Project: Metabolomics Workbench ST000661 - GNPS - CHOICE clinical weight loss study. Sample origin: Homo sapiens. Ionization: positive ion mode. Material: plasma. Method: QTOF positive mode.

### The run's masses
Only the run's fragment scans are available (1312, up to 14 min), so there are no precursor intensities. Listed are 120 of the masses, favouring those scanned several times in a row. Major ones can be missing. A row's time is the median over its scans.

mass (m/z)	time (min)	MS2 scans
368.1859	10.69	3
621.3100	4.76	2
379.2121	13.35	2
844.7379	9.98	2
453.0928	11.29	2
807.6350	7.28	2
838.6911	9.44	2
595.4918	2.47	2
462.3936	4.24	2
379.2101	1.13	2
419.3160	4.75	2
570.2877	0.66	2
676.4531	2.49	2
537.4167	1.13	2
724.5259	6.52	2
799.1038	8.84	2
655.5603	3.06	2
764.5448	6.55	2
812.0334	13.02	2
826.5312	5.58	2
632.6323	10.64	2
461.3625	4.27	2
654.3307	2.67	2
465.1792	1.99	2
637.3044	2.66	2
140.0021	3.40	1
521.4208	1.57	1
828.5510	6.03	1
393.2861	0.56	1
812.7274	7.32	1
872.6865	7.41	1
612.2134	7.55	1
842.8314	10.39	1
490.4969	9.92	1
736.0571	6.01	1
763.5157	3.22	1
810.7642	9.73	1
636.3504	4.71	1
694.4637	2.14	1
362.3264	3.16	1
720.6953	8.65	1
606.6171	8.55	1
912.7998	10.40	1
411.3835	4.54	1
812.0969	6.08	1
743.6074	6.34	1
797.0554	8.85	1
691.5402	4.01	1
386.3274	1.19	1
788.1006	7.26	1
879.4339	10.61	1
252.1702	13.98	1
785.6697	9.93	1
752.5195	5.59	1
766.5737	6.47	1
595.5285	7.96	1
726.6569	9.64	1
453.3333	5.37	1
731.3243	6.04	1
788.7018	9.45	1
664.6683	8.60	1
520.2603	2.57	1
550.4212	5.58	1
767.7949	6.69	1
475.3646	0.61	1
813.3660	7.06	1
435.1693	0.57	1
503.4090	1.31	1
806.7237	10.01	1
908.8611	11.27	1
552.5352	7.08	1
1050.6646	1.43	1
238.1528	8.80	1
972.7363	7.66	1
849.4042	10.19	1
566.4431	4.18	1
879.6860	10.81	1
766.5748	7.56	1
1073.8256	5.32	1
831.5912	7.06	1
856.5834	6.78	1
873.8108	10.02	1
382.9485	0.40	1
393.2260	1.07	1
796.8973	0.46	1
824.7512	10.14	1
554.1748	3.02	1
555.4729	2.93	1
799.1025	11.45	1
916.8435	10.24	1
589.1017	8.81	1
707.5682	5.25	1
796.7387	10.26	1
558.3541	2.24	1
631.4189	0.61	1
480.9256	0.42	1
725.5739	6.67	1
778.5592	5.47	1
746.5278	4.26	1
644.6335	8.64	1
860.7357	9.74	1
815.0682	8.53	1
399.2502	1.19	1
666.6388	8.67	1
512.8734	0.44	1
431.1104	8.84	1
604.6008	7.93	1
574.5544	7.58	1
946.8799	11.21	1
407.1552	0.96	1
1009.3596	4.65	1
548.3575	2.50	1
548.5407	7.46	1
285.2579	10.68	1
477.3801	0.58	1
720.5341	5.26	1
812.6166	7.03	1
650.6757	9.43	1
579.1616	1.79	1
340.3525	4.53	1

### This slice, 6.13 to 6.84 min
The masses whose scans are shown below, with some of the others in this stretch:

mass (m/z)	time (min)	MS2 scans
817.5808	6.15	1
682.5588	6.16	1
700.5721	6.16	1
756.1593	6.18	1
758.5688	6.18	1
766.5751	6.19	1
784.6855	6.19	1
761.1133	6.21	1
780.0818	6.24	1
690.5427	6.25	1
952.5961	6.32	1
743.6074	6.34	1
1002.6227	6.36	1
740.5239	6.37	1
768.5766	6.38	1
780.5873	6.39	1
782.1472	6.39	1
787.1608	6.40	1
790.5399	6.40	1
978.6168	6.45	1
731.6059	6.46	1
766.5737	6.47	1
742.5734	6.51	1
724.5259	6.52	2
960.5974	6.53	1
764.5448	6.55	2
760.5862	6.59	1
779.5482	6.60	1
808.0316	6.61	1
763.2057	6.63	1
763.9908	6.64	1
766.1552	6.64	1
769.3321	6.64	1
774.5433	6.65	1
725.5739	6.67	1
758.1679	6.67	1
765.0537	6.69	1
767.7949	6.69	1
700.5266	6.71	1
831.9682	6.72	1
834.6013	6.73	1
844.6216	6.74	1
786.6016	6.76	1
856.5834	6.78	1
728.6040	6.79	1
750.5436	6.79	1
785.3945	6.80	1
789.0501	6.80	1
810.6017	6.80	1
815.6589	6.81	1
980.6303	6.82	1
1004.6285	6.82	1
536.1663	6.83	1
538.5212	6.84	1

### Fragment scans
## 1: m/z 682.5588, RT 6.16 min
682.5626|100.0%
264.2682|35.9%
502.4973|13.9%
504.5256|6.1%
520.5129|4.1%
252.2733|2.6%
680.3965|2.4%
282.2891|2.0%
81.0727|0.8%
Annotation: Likely the lipid HexCer 34:1;O2 (C40H77NO8, [M+H-H2O]+). Estimated probability 0.77.
Peak assignments:
264.2682 = C18H34N+
502.4973 = C34H64NO+
682.5626 = C40H76NO7+ (precursor)

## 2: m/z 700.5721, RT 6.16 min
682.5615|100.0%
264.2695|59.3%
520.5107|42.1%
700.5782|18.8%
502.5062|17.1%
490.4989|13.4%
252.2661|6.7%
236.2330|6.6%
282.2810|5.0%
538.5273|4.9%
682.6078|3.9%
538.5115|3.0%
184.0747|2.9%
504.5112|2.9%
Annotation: Appears at about the same time as scan 1, and together they fit one molecule, C40H77NO8, as [M+H-H2O]+ there and [M+H]+ here. [M+H]+ of HexCer 18:1;O2/16:0, C40H77NO8 (rule-based lipid annotation).
Peak assignments:
264.2695 = C18H34N+
282.2810 = C18H36NO+
490.4989 = C33H64NO+
520.5107 = C34H66NO2+
682.5615 = C40H76NO7+
700.5782 = C40H78NO8+ (precursor)

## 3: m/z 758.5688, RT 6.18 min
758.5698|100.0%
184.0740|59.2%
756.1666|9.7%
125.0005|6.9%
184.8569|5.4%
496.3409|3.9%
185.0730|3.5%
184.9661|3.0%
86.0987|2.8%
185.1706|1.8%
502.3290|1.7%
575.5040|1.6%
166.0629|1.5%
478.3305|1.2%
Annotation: phosphatidylcholine; PC 34:2; C42H80NO8P; [M+H]+.
Peak assignments:
125.0005 = C2H6O4P+
184.0740 = C5H15NO4P+
496.3409 = C24H51NO7P+
758.5698 = C42H81NO8P+ (precursor)

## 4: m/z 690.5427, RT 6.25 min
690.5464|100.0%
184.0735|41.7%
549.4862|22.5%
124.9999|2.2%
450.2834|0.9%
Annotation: ether phosphatidylcholine; PC O-30:1; C38H76NO7P; [M+H]+.
Peak assignments:
124.9999 = C2H6O4P+
184.0735 = C5H15NO4P+
549.4862 = C35H65O4+
690.5464 = C38H77NO7P+ (precursor)

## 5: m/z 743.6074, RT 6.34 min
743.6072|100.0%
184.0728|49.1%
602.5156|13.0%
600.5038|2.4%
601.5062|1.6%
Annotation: [M+H]+ of SM 37:2;O2, C42H83N2O6P (rule-based lipid annotation). Only the total of carbons and double bonds is known.
Peak assignments:
184.0728 = C5H15NO4P+
743.6072 = C42H84N2O6P+ (precursor)

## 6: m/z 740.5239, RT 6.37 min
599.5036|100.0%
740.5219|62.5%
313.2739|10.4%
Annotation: Composition C41H75NO8P+; not identified further. Estimated probability 1.00.
Peak assignments:
313.2739 = C19H37O3+
599.5036 = C39H67O4+
740.5219 = C41H75NO8P+ (precursor)

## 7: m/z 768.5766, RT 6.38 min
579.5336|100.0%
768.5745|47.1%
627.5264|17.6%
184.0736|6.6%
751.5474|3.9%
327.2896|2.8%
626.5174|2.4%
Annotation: Level 3: PG 34:0 | C40H79O10P | [M+NH4]+.
Peak assignments:
579.5336 = C37H71O4+
768.5745 = C40H83NO10P+ (precursor)

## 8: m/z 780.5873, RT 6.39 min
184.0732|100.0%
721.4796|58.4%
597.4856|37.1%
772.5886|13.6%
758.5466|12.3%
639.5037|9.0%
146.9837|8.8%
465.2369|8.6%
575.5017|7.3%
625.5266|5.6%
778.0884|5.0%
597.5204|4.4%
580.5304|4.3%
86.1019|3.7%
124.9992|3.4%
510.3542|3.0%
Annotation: Best ion formula, uncertain: C45H83NO7P+.
Peak assignments:
146.9837 = C4H4O4P+
184.0732 = C5H15NO4P+
575.5017 = C37H67O4+
580.5304 = C36H70NO4+
597.4856 = C32H70O7P+

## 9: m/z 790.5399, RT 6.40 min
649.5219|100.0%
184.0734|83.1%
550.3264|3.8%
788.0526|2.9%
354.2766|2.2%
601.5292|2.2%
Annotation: Best ion formula, uncertain: C45H77NO8P+. Estimated probability 0.89.
Peak assignments:
184.0734 = C5H15NO4P+
649.5219 = C43H69O4+

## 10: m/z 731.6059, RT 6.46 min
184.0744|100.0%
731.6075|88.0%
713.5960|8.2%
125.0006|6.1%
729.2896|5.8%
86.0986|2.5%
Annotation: Fragments are those of a sphingomyelin. Mass fits SM 36:1;O2, C41H83N2O6P, as [M+H]+.
Peak assignments:
125.0006 = C2H6O4P+
184.0744 = C5H15NO4P+
713.5960 = C41H82N2O5P+
731.6075 = C41H84N2O6P+ (precursor)

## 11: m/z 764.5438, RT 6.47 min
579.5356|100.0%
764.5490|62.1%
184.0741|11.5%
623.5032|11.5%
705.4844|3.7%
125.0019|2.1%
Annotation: Fragments are those of a phosphatidylserine. Mass fits PS 34:0, C40H78NO10P, as [M+H]+.
Peak assignments:
579.5356 = C37H71O4+
623.5032 = C34H72O7P+
764.5490 = C40H79NO10P+ (precursor)

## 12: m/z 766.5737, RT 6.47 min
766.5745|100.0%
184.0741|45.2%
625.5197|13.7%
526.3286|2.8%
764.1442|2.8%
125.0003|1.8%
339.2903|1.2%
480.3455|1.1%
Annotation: Level 3: PC O-36:5 | C44H80NO7P | [M+H]+.
Peak assignments:
184.0741 = C5H15NO4P+
526.3286 = C28H49NO6P+
766.5745 = C44H81NO7P+ (precursor)

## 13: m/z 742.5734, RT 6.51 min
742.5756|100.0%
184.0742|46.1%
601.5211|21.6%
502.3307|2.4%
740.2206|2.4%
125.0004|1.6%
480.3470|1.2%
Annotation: ether phosphatidylcholine; PC O-34:3; C42H80NO7P; [M+H]+.
Peak assignments:
184.0742 = C5H15NO4P+
502.3307 = C26H49NO6P+
601.5211 = C39H69O4+
742.5756 = C42H81NO7P+ (precursor)

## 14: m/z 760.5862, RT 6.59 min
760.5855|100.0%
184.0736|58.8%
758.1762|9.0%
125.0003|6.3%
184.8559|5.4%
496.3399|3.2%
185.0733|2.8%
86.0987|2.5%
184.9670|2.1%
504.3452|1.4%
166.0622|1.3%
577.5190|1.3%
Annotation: Level 3: PC 34:1 | C42H82NO8P | [M+H]+.
Peak assignments:
125.0003 = C2H6O4P+
184.0736 = C5H15NO4P+
496.3399 = C24H51NO7P+
760.5855 = C42H83NO8P+ (precursor)

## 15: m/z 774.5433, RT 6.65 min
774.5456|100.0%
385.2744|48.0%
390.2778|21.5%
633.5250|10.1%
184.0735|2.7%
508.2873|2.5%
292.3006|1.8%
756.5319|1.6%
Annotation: Composition C45H77NO7P+; not identified further. Estimated probability 1.00.
Peak assignments:
184.0735 = C5H15NO4P+
385.2744 = C25H37O3+
633.5250 = C43H69O3+
774.5456 = C45H77NO7P+ (precursor)

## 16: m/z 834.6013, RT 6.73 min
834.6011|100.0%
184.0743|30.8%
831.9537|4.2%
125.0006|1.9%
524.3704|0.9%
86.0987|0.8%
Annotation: PC 40:6, C48H84NO8P, [M+H]+; phosphatidylcholine by its class-specific fragments.
Peak assignments:
125.0006 = C2H6O4P+
184.0743 = C5H15NO4P+
834.6011 = C48H85NO8P+ (precursor)

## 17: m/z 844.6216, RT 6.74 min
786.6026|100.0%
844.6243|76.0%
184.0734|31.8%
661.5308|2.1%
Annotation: Best ion formula, uncertain: C48H88NNaO7P+. This scan alone may not settle the call.

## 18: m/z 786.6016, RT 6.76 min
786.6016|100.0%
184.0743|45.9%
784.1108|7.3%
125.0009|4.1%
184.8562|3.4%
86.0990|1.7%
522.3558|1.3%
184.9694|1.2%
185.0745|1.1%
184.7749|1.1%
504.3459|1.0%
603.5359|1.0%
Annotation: Fragments are those of a phosphatidylcholine. Mass fits PC 36:2, C44H84NO8P, as [M+H]+.
Peak assignments:
125.0009 = C2H6O4P+
184.0743 = C5H15NO4P+
786.6016 = C44H85NO8P+ (precursor)

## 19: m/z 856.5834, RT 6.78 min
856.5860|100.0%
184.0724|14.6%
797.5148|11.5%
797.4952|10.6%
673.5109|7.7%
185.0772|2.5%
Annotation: Elutes with scan 16, and together they fit one molecule, C48H84NO8P, as [M+H]+ there and [M+Na]+ here. That would make the ion C48H84NNaO8P+.
Peak assignments:
797.5148 = C45H75NaO8P+
856.5860 = C48H84NNaO8P+ (precursor)

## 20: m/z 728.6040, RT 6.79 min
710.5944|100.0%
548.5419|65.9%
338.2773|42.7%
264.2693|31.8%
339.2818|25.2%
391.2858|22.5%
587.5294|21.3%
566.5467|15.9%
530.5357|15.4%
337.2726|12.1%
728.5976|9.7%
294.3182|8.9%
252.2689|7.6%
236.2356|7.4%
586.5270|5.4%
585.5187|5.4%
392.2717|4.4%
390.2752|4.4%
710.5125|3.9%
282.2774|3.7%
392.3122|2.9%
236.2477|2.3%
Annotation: hexosylceramide; HexCer 18:1;O2/18:0; C42H81NO8; [M+H]+.
Peak assignments:
252.2689 = C17H34N+
264.2693 = C18H34N+
391.2858 = C24H39O4+
548.5419 = C36H70NO2+
710.5944 = C42H80NO7+
728.5976 = C42H82NO8+ (precursor)

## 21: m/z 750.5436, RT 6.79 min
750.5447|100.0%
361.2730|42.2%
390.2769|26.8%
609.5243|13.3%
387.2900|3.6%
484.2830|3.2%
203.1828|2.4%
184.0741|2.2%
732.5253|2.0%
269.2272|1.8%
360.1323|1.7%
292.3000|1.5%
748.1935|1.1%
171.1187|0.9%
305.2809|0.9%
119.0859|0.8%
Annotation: Composition C43H77NO7P+; not identified further. Estimated probability 0.99. Class: Glycerophospholipids.
Peak assignments:
184.0741 = C5H15NO4P+
269.2272 = C20H29+
361.2730 = C23H37O3+
387.2900 = C25H39O3+
390.2769 = C20H41NO4P+
484.2830 = C25H43NO6P+
609.5243 = C41H69O3+
750.5447 = C43H77NO7P+ (precursor)

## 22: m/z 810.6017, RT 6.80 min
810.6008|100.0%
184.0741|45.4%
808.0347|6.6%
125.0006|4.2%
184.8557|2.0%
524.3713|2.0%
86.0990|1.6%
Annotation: [M+H]+ of PC 38:4, C46H84NO8P (rule-based lipid annotation). Sum composition; the individual chains are not resolved.
Peak assignments:
125.0006 = C2H6O4P+
184.0741 = C5H15NO4P+
524.3713 = C26H55NO7P+
810.6008 = C46H85NO8P+ (precursor)

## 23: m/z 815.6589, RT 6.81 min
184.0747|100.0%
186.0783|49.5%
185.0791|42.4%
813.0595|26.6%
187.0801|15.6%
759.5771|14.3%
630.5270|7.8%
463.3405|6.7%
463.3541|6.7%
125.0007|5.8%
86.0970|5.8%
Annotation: Best ion formula, uncertain: C46H92N2O7P+. This scan alone may not settle the call.

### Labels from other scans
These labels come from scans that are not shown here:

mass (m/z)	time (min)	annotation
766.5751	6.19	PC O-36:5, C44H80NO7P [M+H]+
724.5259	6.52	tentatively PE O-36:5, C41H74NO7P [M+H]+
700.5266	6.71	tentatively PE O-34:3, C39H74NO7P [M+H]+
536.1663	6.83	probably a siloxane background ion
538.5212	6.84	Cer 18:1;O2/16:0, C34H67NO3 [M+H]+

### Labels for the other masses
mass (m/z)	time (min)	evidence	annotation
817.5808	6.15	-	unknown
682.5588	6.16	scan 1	likely HexCer 34:1;O2, C40H77NO8 [M+H-H2O]+
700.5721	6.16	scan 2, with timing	probably [M+H]+ of the molecule that gives 682.5588 (likely HexCer 34:1;O2)
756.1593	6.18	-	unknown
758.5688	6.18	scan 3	PC 34:2, C42H80NO8P [M+H]+
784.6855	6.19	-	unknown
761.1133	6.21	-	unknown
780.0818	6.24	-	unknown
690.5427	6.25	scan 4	PC O-30:1, C38H76NO7P [M+H]+
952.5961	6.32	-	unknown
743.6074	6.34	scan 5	SM 37:2;O2, C42H83N2O6P [M+H]+
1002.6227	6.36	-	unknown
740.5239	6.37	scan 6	C41H75NO8P+
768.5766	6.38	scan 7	PG 34:0 or its isomer BMP, C40H79O10P [M+NH4]+
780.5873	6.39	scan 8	tentatively C45H83NO7P+
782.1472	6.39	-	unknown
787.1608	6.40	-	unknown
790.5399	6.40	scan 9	tentatively C45H77NO8P+
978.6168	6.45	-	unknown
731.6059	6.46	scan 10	SM 36:1;O2, C41H83N2O6P [M+H]+
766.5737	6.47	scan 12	PC O-36:5, C44H80NO7P [M+H]+
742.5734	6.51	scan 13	PC O-34:3, C42H80NO7P [M+H]+
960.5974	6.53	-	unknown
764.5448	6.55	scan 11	PS 34:0, C40H78NO10P [M+H]+
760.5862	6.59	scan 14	PC 34:1, C42H82NO8P [M+H]+
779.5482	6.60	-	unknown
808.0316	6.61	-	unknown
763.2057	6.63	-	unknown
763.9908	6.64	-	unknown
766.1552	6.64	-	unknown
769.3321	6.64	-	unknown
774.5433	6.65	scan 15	C45H77NO7P+
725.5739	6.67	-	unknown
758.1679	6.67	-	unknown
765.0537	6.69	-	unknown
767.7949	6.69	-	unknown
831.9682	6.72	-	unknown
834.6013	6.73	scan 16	PC 40:6, C48H84NO8P [M+H]+
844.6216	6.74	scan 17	tentatively C48H88NNaO7P+
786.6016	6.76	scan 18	PC 36:2, C44H84NO8P [M+H]+
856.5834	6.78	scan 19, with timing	probably [M+Na]+ of the molecule that gives 834.6013 (PC 40:6)
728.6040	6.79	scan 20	HexCer 18:1;O2/18:0, C42H81NO8 [M+H]+
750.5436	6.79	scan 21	C43H77NO7P+
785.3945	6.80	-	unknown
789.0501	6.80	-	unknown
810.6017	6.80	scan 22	PC 38:4, C46H84NO8P [M+H]+
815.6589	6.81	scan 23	tentatively C46H92N2O7P+
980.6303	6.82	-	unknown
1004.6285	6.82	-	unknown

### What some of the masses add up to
- At 6.16 min, 2 masses probably come from one molecule, likely HexCer 34:1;O2 (C40H77NO8): 682.5588 [M+H-H2O]+ and 700.5721 [M+H]+.
- At 6.73 min, 2 masses probably come from one molecule, PC 40:6 (C48H84NO8P): 834.6013 [M+H]+ and 856.5834 [M+Na]+.